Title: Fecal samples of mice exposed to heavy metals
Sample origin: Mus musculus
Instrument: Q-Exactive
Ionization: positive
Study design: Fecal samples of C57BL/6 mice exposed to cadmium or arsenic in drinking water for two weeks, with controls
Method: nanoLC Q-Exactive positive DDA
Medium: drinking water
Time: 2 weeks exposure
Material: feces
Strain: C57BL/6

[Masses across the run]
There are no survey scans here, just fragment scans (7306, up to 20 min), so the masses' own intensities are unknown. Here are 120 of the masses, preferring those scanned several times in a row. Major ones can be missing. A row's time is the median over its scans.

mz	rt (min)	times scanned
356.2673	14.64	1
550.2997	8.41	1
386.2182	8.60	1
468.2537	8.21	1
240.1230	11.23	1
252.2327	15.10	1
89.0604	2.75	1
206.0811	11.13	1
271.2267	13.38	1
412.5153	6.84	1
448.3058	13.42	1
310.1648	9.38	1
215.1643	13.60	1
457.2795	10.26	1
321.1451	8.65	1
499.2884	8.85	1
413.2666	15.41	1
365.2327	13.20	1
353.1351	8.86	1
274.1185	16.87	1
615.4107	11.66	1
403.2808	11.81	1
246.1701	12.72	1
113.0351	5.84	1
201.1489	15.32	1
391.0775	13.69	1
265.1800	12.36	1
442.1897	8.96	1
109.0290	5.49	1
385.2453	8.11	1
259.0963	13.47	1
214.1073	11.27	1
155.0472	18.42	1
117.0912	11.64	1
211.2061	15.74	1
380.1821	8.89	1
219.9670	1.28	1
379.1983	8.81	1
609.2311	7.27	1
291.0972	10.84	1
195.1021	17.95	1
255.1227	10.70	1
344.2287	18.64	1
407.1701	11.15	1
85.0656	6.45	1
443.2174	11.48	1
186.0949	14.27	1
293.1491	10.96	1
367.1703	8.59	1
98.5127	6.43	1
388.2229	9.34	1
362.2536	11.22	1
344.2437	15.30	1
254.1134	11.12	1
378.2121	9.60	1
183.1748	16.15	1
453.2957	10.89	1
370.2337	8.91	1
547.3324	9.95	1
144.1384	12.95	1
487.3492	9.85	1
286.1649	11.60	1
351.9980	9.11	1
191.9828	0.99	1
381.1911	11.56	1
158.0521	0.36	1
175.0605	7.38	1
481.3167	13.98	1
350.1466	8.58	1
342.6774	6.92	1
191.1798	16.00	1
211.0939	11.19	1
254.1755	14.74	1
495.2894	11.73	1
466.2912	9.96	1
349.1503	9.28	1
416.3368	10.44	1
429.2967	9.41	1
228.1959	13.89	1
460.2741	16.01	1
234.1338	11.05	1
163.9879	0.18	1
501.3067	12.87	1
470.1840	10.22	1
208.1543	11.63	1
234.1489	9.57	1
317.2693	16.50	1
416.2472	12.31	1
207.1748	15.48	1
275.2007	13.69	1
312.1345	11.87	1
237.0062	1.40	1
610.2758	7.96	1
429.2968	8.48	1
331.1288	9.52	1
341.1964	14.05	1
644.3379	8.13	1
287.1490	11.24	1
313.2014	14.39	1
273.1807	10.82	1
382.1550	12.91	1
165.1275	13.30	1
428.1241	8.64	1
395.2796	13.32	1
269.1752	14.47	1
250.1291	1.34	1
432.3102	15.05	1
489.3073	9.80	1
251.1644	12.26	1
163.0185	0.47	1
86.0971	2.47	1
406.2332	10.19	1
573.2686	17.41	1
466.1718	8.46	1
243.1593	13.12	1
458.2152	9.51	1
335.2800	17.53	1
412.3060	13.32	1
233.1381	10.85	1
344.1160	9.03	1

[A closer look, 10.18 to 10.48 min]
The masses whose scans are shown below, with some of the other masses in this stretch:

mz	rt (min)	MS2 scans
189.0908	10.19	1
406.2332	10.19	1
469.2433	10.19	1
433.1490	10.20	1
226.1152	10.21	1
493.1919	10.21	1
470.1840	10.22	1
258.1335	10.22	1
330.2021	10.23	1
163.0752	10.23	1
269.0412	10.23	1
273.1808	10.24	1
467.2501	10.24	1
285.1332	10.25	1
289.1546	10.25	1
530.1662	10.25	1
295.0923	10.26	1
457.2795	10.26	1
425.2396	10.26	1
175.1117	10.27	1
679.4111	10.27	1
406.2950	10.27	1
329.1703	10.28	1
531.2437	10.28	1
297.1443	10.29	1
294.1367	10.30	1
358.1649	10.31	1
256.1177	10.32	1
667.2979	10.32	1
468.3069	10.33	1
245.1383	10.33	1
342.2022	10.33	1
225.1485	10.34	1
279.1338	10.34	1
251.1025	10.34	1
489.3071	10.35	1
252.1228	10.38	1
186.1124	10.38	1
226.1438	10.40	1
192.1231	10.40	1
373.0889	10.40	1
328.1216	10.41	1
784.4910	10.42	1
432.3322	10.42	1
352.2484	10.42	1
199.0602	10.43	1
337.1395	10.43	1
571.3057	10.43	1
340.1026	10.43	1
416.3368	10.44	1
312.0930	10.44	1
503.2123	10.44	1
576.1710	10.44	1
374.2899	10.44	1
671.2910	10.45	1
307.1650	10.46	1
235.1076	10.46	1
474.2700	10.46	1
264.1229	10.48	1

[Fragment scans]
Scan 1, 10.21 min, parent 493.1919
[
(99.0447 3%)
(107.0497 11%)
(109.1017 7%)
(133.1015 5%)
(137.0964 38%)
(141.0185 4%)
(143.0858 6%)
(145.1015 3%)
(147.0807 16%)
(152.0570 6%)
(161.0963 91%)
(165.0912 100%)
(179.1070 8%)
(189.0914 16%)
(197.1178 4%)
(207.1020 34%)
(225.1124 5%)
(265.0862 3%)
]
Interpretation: The ion is C21H33O13+. Estimated probability 0.93.

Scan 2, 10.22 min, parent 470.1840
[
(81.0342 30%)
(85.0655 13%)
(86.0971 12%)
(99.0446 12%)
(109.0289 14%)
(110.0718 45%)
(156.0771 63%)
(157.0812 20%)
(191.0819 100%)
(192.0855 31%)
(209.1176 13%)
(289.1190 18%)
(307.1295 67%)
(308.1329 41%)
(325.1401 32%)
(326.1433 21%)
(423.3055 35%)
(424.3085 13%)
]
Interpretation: Losses from the precursor: C6H10O5 to 308.1329. By mass alone: 156.0771 C6H10N3O2+, 99.0446 C5H7O2+, 86.0971 C5H12N+, 85.0655 C5H9O+, 81.0342 C5H5O+.

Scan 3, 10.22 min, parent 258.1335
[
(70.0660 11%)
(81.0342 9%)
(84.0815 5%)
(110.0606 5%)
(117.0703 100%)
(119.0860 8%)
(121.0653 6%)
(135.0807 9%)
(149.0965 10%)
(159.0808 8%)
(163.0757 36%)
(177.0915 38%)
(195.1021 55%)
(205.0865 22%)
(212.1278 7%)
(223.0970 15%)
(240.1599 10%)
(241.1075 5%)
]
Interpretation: Ion C12H20NO5+, likely [M+NH4]+ of C12H16O5; structure open. Estimated probability 0.95.
Candidates for C12H16O5 [M+NH4]+, with the chance of each:
10% 2-carboxyethyl-5-furanpentanoic acid, O=C(O)CCCCc1ccc(CCC(=O)O)o1
90% something else

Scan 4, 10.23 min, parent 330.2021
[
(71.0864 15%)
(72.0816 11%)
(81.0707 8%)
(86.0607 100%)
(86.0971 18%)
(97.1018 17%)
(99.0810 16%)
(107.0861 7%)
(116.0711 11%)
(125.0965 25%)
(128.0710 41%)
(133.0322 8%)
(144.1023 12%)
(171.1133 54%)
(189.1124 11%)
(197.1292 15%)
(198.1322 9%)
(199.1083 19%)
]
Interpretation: By mass alone: 99.0810 C6H11O+, 97.1018 C7H13+, 86.0971 C5H12N+, 86.0607 C4H8NO+, 71.0864 C5H11+. Candidate ion formulas, none certain: C15H28N3O5+, score 0.26.

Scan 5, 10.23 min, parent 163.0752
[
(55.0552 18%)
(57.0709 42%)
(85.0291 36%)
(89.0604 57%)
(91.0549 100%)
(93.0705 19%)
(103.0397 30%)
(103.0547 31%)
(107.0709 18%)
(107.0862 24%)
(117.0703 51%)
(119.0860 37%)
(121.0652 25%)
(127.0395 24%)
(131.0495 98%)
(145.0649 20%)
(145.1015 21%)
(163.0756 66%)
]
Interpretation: The ion is C10H11O2+. Estimated probability 0.98.

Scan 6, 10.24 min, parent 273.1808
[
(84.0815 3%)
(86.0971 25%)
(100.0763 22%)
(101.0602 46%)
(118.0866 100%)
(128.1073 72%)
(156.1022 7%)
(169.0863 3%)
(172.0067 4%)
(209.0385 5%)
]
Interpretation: Ion C13H25N2O4+, likely [M+H]+ of C13H24N2O4; structure open. This scan alone may not settle the call. Estimated probability 0.80.

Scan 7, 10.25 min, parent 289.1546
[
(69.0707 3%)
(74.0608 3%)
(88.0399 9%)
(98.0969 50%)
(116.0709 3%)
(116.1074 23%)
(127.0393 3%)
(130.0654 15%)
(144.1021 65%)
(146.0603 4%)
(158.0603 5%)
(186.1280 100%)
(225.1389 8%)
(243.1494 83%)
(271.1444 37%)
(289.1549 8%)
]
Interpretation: Ion C16H21N2O3+, likely [M+H]+ of C16H20N2O3; structure open. Estimated probability 1.00.
Candidates for C16H20N2O3 [M+H]+, with the chance of each:
15% CCC(C)C(NCC(=O)c1c[nH]c2ccccc12)C(=O)O (in silico)
85% something else

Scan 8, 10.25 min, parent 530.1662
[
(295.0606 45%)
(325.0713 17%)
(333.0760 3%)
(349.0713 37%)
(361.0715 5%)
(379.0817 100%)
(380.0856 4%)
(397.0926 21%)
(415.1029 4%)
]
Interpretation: Best ion formula, uncertain: C26H28NO11+. Estimated probability 0.68.

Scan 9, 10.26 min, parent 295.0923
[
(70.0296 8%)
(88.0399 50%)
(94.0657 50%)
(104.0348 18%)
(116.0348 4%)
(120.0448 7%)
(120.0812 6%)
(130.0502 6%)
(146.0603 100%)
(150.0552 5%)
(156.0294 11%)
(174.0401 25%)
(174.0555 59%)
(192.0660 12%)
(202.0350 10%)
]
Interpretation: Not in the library, but it fragments like a known compound (CC(=O)NC(CC(=O)c1ccccc1N)C(=O)O) offset by +43.9898 = +CO2. Formula C13H14N2O6, [M+H]+. Most simply a carboxyl group added, position undetermined. The formula is firmer than the structure.

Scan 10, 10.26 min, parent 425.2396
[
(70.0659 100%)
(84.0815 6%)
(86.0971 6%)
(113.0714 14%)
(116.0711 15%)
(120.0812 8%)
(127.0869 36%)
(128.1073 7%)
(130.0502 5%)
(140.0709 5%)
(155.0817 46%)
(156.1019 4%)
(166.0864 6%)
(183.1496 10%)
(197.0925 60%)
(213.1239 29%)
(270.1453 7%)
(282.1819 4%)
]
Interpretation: Best ion formula, uncertain: C20H33N4O6+. Estimated probability 0.59.

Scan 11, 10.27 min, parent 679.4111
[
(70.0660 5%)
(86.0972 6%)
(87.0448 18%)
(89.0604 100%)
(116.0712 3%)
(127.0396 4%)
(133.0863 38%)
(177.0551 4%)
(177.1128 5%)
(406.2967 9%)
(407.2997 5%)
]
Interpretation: Likely HO-PEG15-OH, OCCOCCOCCOCCOCCOCCOCCOCCOCCOCCOCCOCCOCCOCCOCCO (C30H62O16, [M+H]+). Estimated probability 0.83. Class: Organooxygen compounds.
Candidates for C30H62O16 [M+H]+, with the chance of each:
83% HO-PEG15-OH, OCCOCCOCCOCCOCCOCCOCCOCCOCCOCCOCCOCCOCCOCCOCCO
17% something else

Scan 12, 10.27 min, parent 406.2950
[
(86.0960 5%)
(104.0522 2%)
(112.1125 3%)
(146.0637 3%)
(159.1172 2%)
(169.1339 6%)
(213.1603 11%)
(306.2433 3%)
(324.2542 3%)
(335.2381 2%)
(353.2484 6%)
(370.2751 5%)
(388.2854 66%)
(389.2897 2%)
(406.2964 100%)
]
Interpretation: Best ion formula, uncertain: C24H40NO4+. Estimated probability 0.79.

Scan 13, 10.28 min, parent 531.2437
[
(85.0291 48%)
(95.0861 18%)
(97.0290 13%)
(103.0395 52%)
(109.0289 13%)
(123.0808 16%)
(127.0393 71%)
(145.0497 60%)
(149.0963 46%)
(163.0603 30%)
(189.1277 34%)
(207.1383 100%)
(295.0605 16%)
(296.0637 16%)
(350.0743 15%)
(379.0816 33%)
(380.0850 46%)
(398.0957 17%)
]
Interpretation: Losses from the precursor: C12H20O10 to 207.1383. Ion C25H39O12+, likely [M+H]+ of C25H38O12; structure open. Estimated probability 0.77.

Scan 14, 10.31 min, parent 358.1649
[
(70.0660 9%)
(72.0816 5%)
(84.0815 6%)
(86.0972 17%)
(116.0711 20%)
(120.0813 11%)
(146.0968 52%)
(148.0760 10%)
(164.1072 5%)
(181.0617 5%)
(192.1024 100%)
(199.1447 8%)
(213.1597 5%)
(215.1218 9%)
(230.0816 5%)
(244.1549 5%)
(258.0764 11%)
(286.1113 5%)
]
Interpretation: Best ion formula, uncertain: C20H24NO5+. Estimated probability 0.83.

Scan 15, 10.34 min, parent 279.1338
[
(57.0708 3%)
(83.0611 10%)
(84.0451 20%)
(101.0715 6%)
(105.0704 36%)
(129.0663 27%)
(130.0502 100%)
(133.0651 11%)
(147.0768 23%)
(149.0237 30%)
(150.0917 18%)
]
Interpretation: Ion C14H19N2O4+, likely [M+H]+ of C14H18N2O4; structure open. Estimated probability 0.96. Class: Carboxylic acids and derivatives.

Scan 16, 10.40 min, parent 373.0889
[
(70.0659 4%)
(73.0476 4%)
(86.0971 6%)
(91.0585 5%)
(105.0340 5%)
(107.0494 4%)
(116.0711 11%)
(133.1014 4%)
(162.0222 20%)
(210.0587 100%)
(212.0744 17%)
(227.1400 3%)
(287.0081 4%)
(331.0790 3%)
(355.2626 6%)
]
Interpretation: Best ion formula, uncertain: C15H21N2O5S2+. Estimated probability 0.57. Class: Carboxylic acids and derivatives.

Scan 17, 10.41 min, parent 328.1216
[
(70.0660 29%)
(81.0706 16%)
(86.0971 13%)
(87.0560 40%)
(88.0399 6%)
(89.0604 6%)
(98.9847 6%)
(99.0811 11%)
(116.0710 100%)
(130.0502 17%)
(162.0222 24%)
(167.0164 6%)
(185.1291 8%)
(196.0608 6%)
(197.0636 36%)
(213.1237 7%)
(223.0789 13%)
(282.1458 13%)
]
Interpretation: By mass alone: 130.0502 C5H8NO3+, 116.0710 C5H10NO2+, 87.0560 C3H7N2O+, 81.0706 C6H9+, 70.0660 C4H8N+.

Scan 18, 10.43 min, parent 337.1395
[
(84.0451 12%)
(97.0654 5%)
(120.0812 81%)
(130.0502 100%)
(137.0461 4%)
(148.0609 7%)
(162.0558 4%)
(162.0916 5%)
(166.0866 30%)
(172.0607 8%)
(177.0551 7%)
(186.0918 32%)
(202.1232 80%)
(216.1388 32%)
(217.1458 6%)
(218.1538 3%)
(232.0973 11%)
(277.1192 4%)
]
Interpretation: Ion C16H21N2O6+, likely [M+H]+ of C16H20N2O6; structure open. Estimated probability 0.94. Class: Carboxylic acids and derivatives.
Candidates for C16H20N2O6 [M+H]+, with the chance of each:
18% CC(=O)NC(CCC(=O)NC(Cc1ccccc1)C(=O)O)C(=O)O (in silico)
82% something else

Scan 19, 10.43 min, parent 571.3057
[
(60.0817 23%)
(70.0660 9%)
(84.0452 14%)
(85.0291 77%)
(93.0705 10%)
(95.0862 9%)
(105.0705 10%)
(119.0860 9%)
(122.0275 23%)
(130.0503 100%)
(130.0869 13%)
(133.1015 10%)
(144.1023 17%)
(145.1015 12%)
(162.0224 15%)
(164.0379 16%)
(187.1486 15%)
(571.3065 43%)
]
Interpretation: By mass alone: 145.1015 C11H13+, 130.0503 C5H8NO3+, 85.0291 C4H5O2+, 84.0452 C4H6NO+, 60.0817 C3H10N+. Candidate ion formulas, none certain: C28H47N2O8S+, score 0.11.

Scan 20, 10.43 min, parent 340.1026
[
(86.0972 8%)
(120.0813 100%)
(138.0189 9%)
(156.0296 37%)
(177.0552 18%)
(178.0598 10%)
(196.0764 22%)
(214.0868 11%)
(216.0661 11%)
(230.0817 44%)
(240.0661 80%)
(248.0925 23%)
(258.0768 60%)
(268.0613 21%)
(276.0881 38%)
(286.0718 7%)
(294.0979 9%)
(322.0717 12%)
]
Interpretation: Ion C15H18NO8+, likely [M+H]+ of C15H17NO8; structure open. Estimated probability 0.96. Class: Carboxylic acids and derivatives.
Candidates for C15H17NO8 [M+H]+, with the chance of each:
18% O=C(O)CC(O)(CC(=O)O)C(=O)NC(Cc1ccccc1)C(=O)O
16% O=C(O)CC(O)(CC(=O)NC(Cc1ccccc1)C(=O)O)C(=O)O
66% something else

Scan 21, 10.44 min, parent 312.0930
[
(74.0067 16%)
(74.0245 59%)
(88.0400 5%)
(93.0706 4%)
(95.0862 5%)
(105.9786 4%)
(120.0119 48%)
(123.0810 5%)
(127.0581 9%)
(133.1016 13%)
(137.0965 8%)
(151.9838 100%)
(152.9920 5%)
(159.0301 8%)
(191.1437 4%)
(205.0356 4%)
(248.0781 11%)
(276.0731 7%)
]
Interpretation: Losses from the precursor: CH2O2 + H2O to 248.0781. By mass alone: 95.0862 C7H11+, 74.0245 C2H4NO2+. Candidate ion formulas, none certain: C11H22NO5S2+, score 0.29.

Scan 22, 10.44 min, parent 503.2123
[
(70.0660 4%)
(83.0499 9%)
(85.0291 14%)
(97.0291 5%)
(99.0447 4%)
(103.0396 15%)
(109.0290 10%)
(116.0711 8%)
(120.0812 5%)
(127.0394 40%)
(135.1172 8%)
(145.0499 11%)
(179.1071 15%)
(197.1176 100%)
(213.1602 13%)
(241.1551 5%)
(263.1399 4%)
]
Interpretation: The ion is C23H35O12+. Estimated probability 1.00. Class: Saccharolipids.

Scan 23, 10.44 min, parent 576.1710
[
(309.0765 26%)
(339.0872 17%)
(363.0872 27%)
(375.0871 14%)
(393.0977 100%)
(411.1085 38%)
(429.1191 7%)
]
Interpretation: Best ion formula, uncertain: C27H30NO13+. Estimated probability 0.74.

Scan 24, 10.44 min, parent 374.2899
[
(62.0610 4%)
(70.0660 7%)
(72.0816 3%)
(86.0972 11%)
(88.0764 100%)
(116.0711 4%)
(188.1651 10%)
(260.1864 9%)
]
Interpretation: Ion C20H40NO5+, likely [M+H]+ of C20H39NO5; structure open. Estimated probability 0.82.

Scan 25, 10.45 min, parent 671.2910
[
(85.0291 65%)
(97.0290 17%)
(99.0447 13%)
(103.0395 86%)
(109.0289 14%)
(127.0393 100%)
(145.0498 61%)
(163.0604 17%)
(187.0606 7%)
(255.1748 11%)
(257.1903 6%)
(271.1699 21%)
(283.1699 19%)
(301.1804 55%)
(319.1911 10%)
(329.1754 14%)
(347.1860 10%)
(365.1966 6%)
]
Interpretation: The ion is C32H47O15+. Estimated probability 0.99.

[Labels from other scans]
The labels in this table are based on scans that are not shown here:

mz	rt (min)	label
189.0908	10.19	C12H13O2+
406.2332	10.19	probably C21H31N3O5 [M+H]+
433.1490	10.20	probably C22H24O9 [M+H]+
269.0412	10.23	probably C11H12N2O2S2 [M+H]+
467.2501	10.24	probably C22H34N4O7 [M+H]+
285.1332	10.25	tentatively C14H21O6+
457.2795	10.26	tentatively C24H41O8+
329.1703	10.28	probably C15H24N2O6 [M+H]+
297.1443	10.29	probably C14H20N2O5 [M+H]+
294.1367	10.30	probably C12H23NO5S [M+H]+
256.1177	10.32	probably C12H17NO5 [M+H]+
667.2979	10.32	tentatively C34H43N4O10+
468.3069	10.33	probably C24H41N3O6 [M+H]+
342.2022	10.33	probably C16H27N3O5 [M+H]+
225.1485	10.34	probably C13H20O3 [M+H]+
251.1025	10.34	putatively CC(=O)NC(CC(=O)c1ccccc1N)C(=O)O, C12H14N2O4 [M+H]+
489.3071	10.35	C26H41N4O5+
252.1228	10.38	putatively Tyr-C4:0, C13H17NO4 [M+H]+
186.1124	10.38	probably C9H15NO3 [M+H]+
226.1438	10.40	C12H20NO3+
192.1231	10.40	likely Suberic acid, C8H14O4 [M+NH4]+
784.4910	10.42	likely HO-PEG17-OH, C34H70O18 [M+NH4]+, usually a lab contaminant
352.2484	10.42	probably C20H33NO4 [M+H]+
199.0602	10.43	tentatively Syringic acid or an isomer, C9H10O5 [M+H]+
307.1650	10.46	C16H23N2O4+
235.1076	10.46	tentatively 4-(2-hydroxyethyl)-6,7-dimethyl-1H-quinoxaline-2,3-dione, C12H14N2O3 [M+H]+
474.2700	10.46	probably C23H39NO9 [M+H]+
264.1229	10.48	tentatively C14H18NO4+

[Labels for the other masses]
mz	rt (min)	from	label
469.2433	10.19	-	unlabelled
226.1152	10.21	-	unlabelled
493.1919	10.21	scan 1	C21H33O13+
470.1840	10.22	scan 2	unlabelled
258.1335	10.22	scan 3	probably C12H16O5 [M+NH4]+
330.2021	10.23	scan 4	unlabelled
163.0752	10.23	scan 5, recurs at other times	C10H11O2+ (perhaps background, or a peak's tail)
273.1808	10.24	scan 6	probably C13H24N2O4 [M+H]+
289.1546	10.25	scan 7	probably C16H20N2O3 [M+H]+
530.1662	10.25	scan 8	tentatively C26H28NO11+
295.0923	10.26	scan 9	probably C13H14N2O6 [M+H]+
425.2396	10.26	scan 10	tentatively C20H33N4O6+
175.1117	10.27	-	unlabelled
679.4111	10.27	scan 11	likely HO-PEG15-OH, C30H62O16 [M+H]+, usually a lab contaminant
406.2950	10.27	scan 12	tentatively C24H40NO4+
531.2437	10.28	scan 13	probably C25H38O12 [M+H]+
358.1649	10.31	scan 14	tentatively C20H24NO5+
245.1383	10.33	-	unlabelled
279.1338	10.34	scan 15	probably C14H18N2O4 [M+H]+
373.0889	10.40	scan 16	tentatively C15H21N2O5S2+
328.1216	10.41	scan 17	unlabelled
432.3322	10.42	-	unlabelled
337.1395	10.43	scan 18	probably C16H20N2O6 [M+H]+
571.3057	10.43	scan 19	unlabelled
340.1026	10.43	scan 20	probably C15H17NO8 [M+H]+
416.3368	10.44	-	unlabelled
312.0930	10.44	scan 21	unlabelled
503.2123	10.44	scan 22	C23H35O12+
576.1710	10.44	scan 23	tentatively C27H30NO13+
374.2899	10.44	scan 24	probably C20H39NO5 [M+H]+
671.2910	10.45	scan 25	C32H47O15+